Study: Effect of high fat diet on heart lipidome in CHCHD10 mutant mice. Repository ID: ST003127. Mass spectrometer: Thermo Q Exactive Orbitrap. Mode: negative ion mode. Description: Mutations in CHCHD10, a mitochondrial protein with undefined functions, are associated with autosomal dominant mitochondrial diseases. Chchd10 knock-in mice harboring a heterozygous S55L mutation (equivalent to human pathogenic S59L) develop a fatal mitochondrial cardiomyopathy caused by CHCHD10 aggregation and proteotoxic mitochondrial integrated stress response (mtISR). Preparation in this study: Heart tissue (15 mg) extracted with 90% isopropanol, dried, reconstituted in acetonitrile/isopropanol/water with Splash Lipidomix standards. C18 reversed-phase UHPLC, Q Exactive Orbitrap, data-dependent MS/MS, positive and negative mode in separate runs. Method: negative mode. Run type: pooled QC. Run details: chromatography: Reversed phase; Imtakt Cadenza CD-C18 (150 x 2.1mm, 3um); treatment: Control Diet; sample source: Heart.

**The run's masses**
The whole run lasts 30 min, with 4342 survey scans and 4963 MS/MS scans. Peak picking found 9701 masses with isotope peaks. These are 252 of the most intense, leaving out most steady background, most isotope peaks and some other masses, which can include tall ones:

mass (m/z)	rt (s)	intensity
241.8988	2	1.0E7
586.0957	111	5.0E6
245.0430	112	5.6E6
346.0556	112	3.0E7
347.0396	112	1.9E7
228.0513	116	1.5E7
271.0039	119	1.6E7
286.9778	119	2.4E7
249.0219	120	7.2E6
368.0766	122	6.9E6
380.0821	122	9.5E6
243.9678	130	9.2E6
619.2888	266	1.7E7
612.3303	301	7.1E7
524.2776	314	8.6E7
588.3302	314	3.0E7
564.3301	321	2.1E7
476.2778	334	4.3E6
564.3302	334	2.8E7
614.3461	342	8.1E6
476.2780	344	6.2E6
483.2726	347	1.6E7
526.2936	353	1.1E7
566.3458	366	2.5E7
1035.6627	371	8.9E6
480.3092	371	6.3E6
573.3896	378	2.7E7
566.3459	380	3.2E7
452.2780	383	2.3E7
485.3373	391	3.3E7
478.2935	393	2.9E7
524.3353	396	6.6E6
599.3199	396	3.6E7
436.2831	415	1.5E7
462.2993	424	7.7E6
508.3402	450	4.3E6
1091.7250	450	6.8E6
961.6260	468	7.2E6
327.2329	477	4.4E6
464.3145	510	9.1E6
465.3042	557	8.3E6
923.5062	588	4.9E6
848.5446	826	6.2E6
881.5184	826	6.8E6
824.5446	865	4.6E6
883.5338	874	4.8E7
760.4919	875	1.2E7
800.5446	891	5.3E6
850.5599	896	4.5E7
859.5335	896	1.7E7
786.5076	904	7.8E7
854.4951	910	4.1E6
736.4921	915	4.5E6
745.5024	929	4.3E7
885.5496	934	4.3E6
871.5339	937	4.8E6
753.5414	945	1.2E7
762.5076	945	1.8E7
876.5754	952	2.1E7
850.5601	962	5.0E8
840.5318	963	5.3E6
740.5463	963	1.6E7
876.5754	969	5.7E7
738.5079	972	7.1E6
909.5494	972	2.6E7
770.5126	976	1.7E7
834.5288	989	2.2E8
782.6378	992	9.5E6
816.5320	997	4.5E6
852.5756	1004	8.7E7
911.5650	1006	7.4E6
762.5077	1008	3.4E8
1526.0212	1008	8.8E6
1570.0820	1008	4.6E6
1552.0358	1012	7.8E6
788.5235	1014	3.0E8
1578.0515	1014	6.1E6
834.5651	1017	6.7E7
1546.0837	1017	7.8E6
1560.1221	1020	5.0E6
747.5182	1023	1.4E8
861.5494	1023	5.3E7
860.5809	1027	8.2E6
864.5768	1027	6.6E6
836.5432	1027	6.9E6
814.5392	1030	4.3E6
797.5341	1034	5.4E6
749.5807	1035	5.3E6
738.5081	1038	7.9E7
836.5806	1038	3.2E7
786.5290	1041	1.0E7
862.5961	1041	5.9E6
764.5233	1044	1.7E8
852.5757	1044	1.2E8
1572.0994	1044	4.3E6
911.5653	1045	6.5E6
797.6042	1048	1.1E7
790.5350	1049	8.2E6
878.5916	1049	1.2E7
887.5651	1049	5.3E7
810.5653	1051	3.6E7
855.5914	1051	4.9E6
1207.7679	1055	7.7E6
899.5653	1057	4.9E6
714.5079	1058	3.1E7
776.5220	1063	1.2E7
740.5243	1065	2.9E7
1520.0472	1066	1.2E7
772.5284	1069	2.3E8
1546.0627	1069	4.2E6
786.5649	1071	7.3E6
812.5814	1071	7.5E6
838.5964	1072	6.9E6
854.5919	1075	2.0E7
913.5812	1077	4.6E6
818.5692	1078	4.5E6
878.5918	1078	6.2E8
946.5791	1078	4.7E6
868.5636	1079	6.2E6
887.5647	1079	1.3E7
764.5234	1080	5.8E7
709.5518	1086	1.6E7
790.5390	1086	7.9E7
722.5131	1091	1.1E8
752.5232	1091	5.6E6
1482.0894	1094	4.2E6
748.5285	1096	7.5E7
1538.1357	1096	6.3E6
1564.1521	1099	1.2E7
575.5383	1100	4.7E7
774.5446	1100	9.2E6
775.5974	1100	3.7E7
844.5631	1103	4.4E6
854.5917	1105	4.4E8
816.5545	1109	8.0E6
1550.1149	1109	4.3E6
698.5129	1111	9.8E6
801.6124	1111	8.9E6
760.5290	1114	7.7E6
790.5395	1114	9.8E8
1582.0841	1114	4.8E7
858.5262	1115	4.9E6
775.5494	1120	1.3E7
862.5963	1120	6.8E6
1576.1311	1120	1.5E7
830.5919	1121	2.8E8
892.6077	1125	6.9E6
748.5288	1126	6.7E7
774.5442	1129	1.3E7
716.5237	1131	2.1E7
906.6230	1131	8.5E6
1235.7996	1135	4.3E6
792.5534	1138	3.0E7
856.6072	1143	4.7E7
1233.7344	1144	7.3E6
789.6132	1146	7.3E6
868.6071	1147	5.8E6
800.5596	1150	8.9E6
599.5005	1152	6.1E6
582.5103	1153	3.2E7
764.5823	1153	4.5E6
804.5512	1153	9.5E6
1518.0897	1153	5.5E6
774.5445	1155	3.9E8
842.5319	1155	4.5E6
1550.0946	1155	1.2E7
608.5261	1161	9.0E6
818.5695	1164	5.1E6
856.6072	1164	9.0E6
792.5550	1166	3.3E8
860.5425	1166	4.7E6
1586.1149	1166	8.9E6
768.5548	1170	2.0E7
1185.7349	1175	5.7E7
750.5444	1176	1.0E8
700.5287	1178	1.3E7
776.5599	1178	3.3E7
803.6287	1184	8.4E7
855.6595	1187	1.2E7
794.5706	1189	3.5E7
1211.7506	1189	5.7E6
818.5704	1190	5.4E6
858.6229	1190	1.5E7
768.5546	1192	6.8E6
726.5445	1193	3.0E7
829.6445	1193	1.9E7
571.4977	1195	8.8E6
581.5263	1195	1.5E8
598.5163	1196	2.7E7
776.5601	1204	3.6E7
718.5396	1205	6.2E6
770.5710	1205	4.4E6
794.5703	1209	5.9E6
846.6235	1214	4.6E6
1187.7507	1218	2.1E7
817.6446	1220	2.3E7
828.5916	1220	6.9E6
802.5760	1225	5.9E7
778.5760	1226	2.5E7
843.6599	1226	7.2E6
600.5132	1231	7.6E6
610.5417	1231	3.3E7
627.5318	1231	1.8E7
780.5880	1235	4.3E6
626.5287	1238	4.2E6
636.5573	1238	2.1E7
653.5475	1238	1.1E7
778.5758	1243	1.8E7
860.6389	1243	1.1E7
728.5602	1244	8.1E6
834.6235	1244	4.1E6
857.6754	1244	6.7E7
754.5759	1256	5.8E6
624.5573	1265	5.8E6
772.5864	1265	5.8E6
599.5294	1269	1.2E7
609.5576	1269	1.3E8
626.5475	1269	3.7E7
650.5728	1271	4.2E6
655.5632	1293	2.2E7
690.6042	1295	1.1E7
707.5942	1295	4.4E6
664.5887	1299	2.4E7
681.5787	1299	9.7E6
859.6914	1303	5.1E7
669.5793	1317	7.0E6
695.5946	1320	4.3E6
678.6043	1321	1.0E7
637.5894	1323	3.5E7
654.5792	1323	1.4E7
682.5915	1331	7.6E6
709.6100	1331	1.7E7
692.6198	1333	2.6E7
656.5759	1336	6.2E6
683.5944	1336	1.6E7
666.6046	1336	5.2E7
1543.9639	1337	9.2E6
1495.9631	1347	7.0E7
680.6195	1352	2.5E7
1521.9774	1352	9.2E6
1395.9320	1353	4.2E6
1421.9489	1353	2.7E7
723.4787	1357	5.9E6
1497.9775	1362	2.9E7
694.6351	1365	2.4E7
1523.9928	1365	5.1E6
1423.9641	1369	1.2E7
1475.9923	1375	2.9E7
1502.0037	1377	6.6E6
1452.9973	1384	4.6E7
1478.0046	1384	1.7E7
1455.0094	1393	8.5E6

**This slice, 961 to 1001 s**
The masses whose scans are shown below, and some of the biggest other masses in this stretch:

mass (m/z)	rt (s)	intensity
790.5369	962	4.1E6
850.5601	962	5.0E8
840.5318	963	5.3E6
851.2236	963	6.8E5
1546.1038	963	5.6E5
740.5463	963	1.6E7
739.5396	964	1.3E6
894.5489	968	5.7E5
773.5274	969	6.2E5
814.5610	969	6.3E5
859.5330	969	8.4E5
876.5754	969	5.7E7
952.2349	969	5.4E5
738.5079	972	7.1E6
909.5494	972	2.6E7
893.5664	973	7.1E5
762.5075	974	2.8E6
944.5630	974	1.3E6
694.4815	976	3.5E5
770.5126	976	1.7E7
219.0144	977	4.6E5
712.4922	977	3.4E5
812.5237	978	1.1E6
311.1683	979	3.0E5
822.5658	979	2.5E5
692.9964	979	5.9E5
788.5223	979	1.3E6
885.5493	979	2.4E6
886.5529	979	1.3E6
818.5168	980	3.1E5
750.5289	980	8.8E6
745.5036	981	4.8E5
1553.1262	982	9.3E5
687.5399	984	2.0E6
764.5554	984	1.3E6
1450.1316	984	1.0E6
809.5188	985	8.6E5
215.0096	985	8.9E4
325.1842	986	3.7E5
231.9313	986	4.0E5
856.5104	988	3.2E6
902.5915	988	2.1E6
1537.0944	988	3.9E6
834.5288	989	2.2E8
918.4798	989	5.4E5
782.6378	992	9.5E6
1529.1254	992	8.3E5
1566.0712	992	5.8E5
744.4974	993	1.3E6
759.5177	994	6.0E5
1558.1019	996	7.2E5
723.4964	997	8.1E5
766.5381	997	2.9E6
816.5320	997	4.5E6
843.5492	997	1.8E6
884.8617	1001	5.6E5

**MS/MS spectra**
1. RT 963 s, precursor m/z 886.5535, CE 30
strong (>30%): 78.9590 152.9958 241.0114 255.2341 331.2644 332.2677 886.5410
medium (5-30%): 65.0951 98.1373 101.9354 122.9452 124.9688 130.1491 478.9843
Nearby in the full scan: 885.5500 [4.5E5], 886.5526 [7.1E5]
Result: Composition C47H82O13P-; not identified further. The selected precursor is its M+1 isotope peak.

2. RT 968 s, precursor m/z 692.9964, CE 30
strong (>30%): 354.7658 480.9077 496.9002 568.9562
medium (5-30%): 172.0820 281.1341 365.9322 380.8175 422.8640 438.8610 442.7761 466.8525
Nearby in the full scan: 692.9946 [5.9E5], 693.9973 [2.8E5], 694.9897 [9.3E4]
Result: Reads as inorganic or metal-containing ion.

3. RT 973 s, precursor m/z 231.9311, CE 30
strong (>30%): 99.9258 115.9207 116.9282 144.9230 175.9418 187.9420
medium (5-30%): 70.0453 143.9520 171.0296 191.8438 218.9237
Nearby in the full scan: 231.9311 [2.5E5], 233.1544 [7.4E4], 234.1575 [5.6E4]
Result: Reads as inorganic or metal-containing ion.

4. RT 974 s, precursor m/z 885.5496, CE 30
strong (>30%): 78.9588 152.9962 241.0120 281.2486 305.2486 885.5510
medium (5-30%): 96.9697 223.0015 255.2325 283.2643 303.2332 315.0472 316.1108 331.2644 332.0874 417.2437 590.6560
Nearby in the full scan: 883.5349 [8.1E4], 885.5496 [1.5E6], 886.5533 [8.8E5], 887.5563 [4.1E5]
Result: phosphatidylinositol; PI 18:1_20:3; C47H83O13P; [M-H]-.
Peak formulas, by exact mass: m/z 885.5510 C47H82O13P- precursor; m/z 417.2437 C28H33O3-; m/z 331.2644 C22H35O2-; m/z 305.2486 C20H33O2-; m/z 303.2332 C20H31O2-; m/z 283.2643 C18H35O2-; m/z 281.2486 C18H33O2-; m/z 255.2325 C16H31O2-; m/z 241.0120 C6H10O8P-; m/z 223.0015 C6H8O7P-; m/z 152.9962 C3H6O5P-; m/z 96.9697 H2O4P-; m/z 78.9588 O3P-

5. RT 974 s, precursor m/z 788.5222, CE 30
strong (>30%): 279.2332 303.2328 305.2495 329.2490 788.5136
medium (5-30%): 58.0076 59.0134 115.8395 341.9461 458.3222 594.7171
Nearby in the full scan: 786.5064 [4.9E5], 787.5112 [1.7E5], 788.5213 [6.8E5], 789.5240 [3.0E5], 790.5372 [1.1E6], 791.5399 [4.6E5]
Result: Likely formula C45H76NO8P ([M-H]-, ion C45H75NO8P-). Likely class: Glycerophospholipids.
Peak formulas, by exact mass: m/z 329.2490 C22H33O2-; m/z 305.2495 C20H33O2-; m/z 303.2328 C20H31O2-; m/z 279.2332 C18H31O2-; m/z 59.0134 C2H3O2-

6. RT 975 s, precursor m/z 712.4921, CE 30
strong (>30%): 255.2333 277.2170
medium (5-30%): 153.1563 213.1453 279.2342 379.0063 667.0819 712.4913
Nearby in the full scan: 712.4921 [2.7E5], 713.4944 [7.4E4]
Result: Likely formula C39H72NO8P ([M-H]-, ion C39H71NO8P-).
Peak formulas, by exact mass: m/z 712.4913 C39H71NO8P- precursor; m/z 277.2170 C18H29O2-; m/z 255.2333 C16H31O2-

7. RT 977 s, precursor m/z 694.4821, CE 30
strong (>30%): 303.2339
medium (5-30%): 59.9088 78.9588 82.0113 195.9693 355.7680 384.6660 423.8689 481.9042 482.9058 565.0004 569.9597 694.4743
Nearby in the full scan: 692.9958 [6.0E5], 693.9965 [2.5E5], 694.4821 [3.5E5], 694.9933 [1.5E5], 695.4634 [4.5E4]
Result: Likely the lipid PE O-34:5 (C39H70NO7P, [M-H]-). The spectrum may be mixed.
Peak formulas, by exact mass: m/z 694.4743 C39H69NO7P- precursor; m/z 303.2339 C20H31O2-; m/z 78.9588 O3P-

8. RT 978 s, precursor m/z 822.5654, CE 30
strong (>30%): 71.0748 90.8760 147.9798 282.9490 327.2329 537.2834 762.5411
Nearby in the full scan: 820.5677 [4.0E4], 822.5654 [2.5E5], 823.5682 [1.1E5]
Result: Tentative composition C46H81NO9P-.

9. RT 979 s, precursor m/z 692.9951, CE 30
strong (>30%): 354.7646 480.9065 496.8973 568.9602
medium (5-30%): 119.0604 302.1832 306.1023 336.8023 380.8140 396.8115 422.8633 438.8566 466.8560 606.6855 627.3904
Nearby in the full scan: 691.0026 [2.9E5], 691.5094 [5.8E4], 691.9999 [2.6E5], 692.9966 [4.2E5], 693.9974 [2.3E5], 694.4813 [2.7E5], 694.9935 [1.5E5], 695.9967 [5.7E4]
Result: Reads as inorganic or metal-containing ion.

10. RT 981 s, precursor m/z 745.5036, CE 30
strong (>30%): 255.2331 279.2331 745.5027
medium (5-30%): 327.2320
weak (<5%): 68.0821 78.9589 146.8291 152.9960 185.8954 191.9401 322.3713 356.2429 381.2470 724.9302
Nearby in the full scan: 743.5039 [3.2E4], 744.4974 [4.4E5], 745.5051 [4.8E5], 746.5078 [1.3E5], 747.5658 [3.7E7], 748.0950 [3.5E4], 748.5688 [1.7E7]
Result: Lipid: PG 16:0_18:2 (C40H75O10P, [M-H]-).
Peak formulas, by exact mass: m/z 745.5027 C40H74O10P- precursor; m/z 327.2320 C22H31O2-; m/z 279.2331 C18H31O2-; m/z 255.2331 C16H31O2-; m/z 152.9960 C3H6O5P-; m/z 78.9589 O3P-

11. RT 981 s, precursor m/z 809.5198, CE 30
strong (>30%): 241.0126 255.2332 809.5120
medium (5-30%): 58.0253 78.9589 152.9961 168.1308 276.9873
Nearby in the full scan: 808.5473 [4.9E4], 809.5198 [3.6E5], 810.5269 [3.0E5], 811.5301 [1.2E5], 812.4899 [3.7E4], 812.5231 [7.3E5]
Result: [M-H]- of PI 16:0_16:0, C41H79O13P (rule-based lipid annotation).
Peak formulas, by exact mass: m/z 809.5120 C41H78O13P- precursor; m/z 255.2332 C16H31O2-; m/z 241.0126 C6H10O8P-; m/z 152.9961 C3H6O5P-; m/z 78.9589 O3P-

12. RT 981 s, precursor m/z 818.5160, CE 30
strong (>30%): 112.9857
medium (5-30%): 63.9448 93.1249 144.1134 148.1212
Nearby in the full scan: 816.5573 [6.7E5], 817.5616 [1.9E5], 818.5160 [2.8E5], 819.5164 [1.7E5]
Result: Tentative composition C40H78NNaO12P-. Another ion of the same compound would help confirm this.
Peak formulas, by exact mass: m/z 112.9857 C2H2NaO4-

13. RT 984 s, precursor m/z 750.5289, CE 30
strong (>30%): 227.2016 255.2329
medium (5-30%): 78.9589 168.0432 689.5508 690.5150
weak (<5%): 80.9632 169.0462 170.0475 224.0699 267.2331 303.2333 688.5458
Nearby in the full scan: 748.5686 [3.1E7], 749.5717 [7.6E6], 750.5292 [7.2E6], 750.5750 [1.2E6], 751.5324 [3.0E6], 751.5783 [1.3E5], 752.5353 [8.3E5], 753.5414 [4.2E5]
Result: Likely formula C38H76NO8P ([M+HCOO]-, ion C39H77NO10P-).
Peak formulas, by exact mass: m/z 255.2329 C16H31O2-; m/z 227.2016 C14H27O2-; m/z 168.0432 C4H11NO4P-; m/z 78.9589 O3P-

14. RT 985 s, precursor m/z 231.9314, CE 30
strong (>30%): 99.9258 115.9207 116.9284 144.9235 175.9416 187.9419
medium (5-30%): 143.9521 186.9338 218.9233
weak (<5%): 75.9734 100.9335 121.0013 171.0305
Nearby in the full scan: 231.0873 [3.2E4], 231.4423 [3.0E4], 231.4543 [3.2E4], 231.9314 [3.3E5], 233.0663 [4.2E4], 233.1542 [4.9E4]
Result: Reads as inorganic or metal-containing ion.

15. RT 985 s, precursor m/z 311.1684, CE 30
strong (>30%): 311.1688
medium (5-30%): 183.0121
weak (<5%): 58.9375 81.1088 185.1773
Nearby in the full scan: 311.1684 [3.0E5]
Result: Likely C11-LAS, CCCCCCC(CCCC)c1ccc(S(=O)(=O)O)cc1 or a close isomer (C17H28O3S, [M-H]-).
Peak formulas, by exact mass: m/z 311.1688 C17H27O3S- precursor; m/z 183.0121 C8H7O3S-
Chance of each structure for C17H28O3S [M-H]-: C11-LAS, CCCCCCC(CCCC)c1ccc(S(=O)(=O)O)cc1 (0.37); 4-undecan-3-ylbenzenesulfonic acid, CCCCCCCCC(CC)c1ccc(S(=O)(=O)O)cc1 (0.13); 4-undecylbenzenesulfonic acid, CCCCCCCCCCCc1ccc(S(=O)(=O)O)cc1 (0.05); other (0.45)

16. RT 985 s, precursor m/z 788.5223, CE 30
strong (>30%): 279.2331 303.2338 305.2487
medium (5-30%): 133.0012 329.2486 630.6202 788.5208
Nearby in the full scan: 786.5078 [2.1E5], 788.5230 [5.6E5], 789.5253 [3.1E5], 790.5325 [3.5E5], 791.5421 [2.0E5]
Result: Likely formula C45H76NO8P ([M-H]-, ion C45H75NO8P-). Likely class: Glycerophospholipids.
Peak formulas, by exact mass: m/z 788.5208 C45H75NO8P- precursor; m/z 329.2486 C22H33O2-; m/z 305.2487 C20H33O2-; m/z 303.2338 C20H31O2-; m/z 279.2331 C18H31O2-

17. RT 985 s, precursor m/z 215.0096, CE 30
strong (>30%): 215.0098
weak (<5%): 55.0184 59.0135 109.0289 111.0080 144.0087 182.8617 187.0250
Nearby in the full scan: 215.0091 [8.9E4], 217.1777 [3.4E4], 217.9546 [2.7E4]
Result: Tentative composition C10H3N2O4-.

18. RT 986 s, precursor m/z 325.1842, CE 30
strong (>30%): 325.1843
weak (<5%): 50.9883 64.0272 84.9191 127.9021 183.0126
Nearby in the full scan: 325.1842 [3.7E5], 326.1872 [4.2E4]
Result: Tentative composition C18H29O3S-.

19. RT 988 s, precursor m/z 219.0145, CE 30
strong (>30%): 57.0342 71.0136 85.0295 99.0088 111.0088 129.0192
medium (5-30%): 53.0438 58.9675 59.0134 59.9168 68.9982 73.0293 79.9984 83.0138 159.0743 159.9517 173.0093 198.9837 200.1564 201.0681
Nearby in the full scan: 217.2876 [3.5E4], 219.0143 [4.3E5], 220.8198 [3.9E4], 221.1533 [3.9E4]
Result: Composition C7H7O8-; not identified further.
Peak formulas, by exact mass: m/z 173.0093 C6H5O6-; m/z 129.0192 C5H5O4-; m/z 111.0088 C5H3O3-; m/z 99.0088 C4H3O3-; m/z 85.0295 C4H5O2-; m/z 83.0138 C4H3O2-; m/z 73.0293 C3H5O2-; m/z 71.0136 C3H3O2-; m/z 68.9982 C3HO2-; m/z 59.0134 C2H3O2-; m/z 57.0342 C3H5O-

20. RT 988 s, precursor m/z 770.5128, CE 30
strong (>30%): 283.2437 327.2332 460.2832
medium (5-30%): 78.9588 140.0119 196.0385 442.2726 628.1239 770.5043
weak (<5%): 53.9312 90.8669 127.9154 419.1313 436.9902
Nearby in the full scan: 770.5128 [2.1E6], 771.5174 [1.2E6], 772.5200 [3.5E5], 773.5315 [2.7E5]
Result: Likely formula C45H74NO7P ([M-H]-, ion C45H73NO7P-).
Peak formulas, by exact mass: m/z 770.5043 C45H73NO7P- precursor; m/z 460.2832 C23H43NO6P-; m/z 442.2726 C23H41NO5P-; m/z 327.2332 C22H31O2-; m/z 283.2437 C21H31-; m/z 196.0385 C5H11NO5P-; m/z 140.0119 C2H7NO4P-; m/z 78.9588 O3P-

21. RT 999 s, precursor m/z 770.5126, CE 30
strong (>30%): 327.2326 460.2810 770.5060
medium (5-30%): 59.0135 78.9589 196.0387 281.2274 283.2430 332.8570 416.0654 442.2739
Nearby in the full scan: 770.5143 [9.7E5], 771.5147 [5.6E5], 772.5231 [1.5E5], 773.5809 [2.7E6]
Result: Likely formula C45H74NO7P ([M-H]-, ion C45H73NO7P-).
Peak formulas, by exact mass: m/z 770.5060 C45H73NO7P- precursor; m/z 442.2739 C23H41NO5P-; m/z 327.2326 C22H31O2-; m/z 283.2430 C21H31-; m/z 281.2274 C21H29-; m/z 196.0387 C5H11NO5P-; m/z 78.9589 O3P-; m/z 59.0135 C2H3O2-

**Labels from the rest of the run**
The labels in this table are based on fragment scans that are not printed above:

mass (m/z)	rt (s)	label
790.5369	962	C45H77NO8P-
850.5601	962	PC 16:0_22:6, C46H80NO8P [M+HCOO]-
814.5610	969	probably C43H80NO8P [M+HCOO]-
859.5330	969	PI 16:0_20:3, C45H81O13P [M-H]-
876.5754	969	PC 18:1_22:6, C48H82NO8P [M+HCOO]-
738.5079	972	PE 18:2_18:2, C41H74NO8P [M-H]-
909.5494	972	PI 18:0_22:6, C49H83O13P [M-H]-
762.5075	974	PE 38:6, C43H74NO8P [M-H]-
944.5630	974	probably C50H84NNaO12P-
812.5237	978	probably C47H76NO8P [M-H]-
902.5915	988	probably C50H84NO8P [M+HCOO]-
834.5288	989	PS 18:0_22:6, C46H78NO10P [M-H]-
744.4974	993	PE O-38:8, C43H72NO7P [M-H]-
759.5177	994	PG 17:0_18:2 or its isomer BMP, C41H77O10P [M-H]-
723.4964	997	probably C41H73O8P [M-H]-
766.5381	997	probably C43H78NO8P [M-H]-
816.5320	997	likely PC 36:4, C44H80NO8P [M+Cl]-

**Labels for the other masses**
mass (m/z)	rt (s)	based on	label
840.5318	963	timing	probably [M+Cl]- of the molecule that gives 850.5601 (PC 16:0_22:6)
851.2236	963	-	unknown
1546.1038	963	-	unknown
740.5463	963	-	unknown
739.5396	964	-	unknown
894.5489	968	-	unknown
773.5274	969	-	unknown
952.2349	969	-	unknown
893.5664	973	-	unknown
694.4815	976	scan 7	likely PE O-34:5, C39H70NO7P [M-H]- (the spectrum may be mixed)
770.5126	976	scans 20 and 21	probably C45H74NO7P [M-H]-
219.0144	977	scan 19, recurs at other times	C7H7O8- (perhaps background, or a peak's tail)
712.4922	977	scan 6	probably C39H72NO8P [M-H]-
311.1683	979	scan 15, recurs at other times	likely C11-LAS or an isomer, C17H28O3S [M-H]-, usually a lab contaminant (perhaps background, or a peak's tail)
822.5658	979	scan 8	tentatively C46H81NO9P-
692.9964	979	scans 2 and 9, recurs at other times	probably an inorganic or metal-containing ion (perhaps background, or a peak's tail)
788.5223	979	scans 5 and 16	probably C45H76NO8P [M-H]-
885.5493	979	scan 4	PI 18:1_20:3, C47H83O13P [M-H]-
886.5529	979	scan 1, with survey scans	probably an isotope peak of 885.5493
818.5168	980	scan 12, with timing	probably [M+HCOO+HCOONa]- of the molecule that gives 750.5289 (C38H76NO8P)
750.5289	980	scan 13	probably C38H76NO8P [M+HCOO]-
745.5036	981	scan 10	PG 16:0_18:2 or its isomer BMP, C40H75O10P [M-H]-
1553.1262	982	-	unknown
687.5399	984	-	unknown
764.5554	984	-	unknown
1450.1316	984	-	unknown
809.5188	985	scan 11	PI 16:0_16:0, C41H79O13P [M-H]-
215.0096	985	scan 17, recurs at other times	tentatively C10H3N2O4- (perhaps background, or a peak's tail)
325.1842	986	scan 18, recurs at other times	tentatively C18H29O3S- (perhaps background, or a peak's tail)
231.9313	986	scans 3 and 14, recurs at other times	probably an inorganic or metal-containing ion (perhaps background, or a peak's tail)
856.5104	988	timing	probably [M+Na-2H]- of the molecule that gives 834.5288 (PS 18:0_22:6)
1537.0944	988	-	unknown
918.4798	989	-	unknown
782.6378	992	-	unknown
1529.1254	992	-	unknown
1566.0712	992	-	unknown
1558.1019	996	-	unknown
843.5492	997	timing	probably [M+NO3]- of the molecule that gives 816.5320 (likely PC 36:4)
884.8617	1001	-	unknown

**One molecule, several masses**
- At 962 s, 2 masses probably come from one molecule, PC 16:0_22:6 (C46H80NO8P): 850.5601 [M+HCOO]- and 840.5318 [M+Cl]-.
- At 980 s, 2 masses probably come from one molecule, C38H76NO8P: 750.5289 [M+HCOO]- and 818.5168 [M+HCOO+HCOONa]-.
- At 989 s, 2 masses probably come from one molecule, PS 18:0_22:6 (C46H78NO10P): 834.5288 [M-H]- and 856.5104 [M+Na-2H]-.
- At 997 s, 2 masses probably come from one molecule, likely PC 36:4 (C44H80NO8P): 816.5320 [M+Cl]- and 843.5492 [M+NO3]-.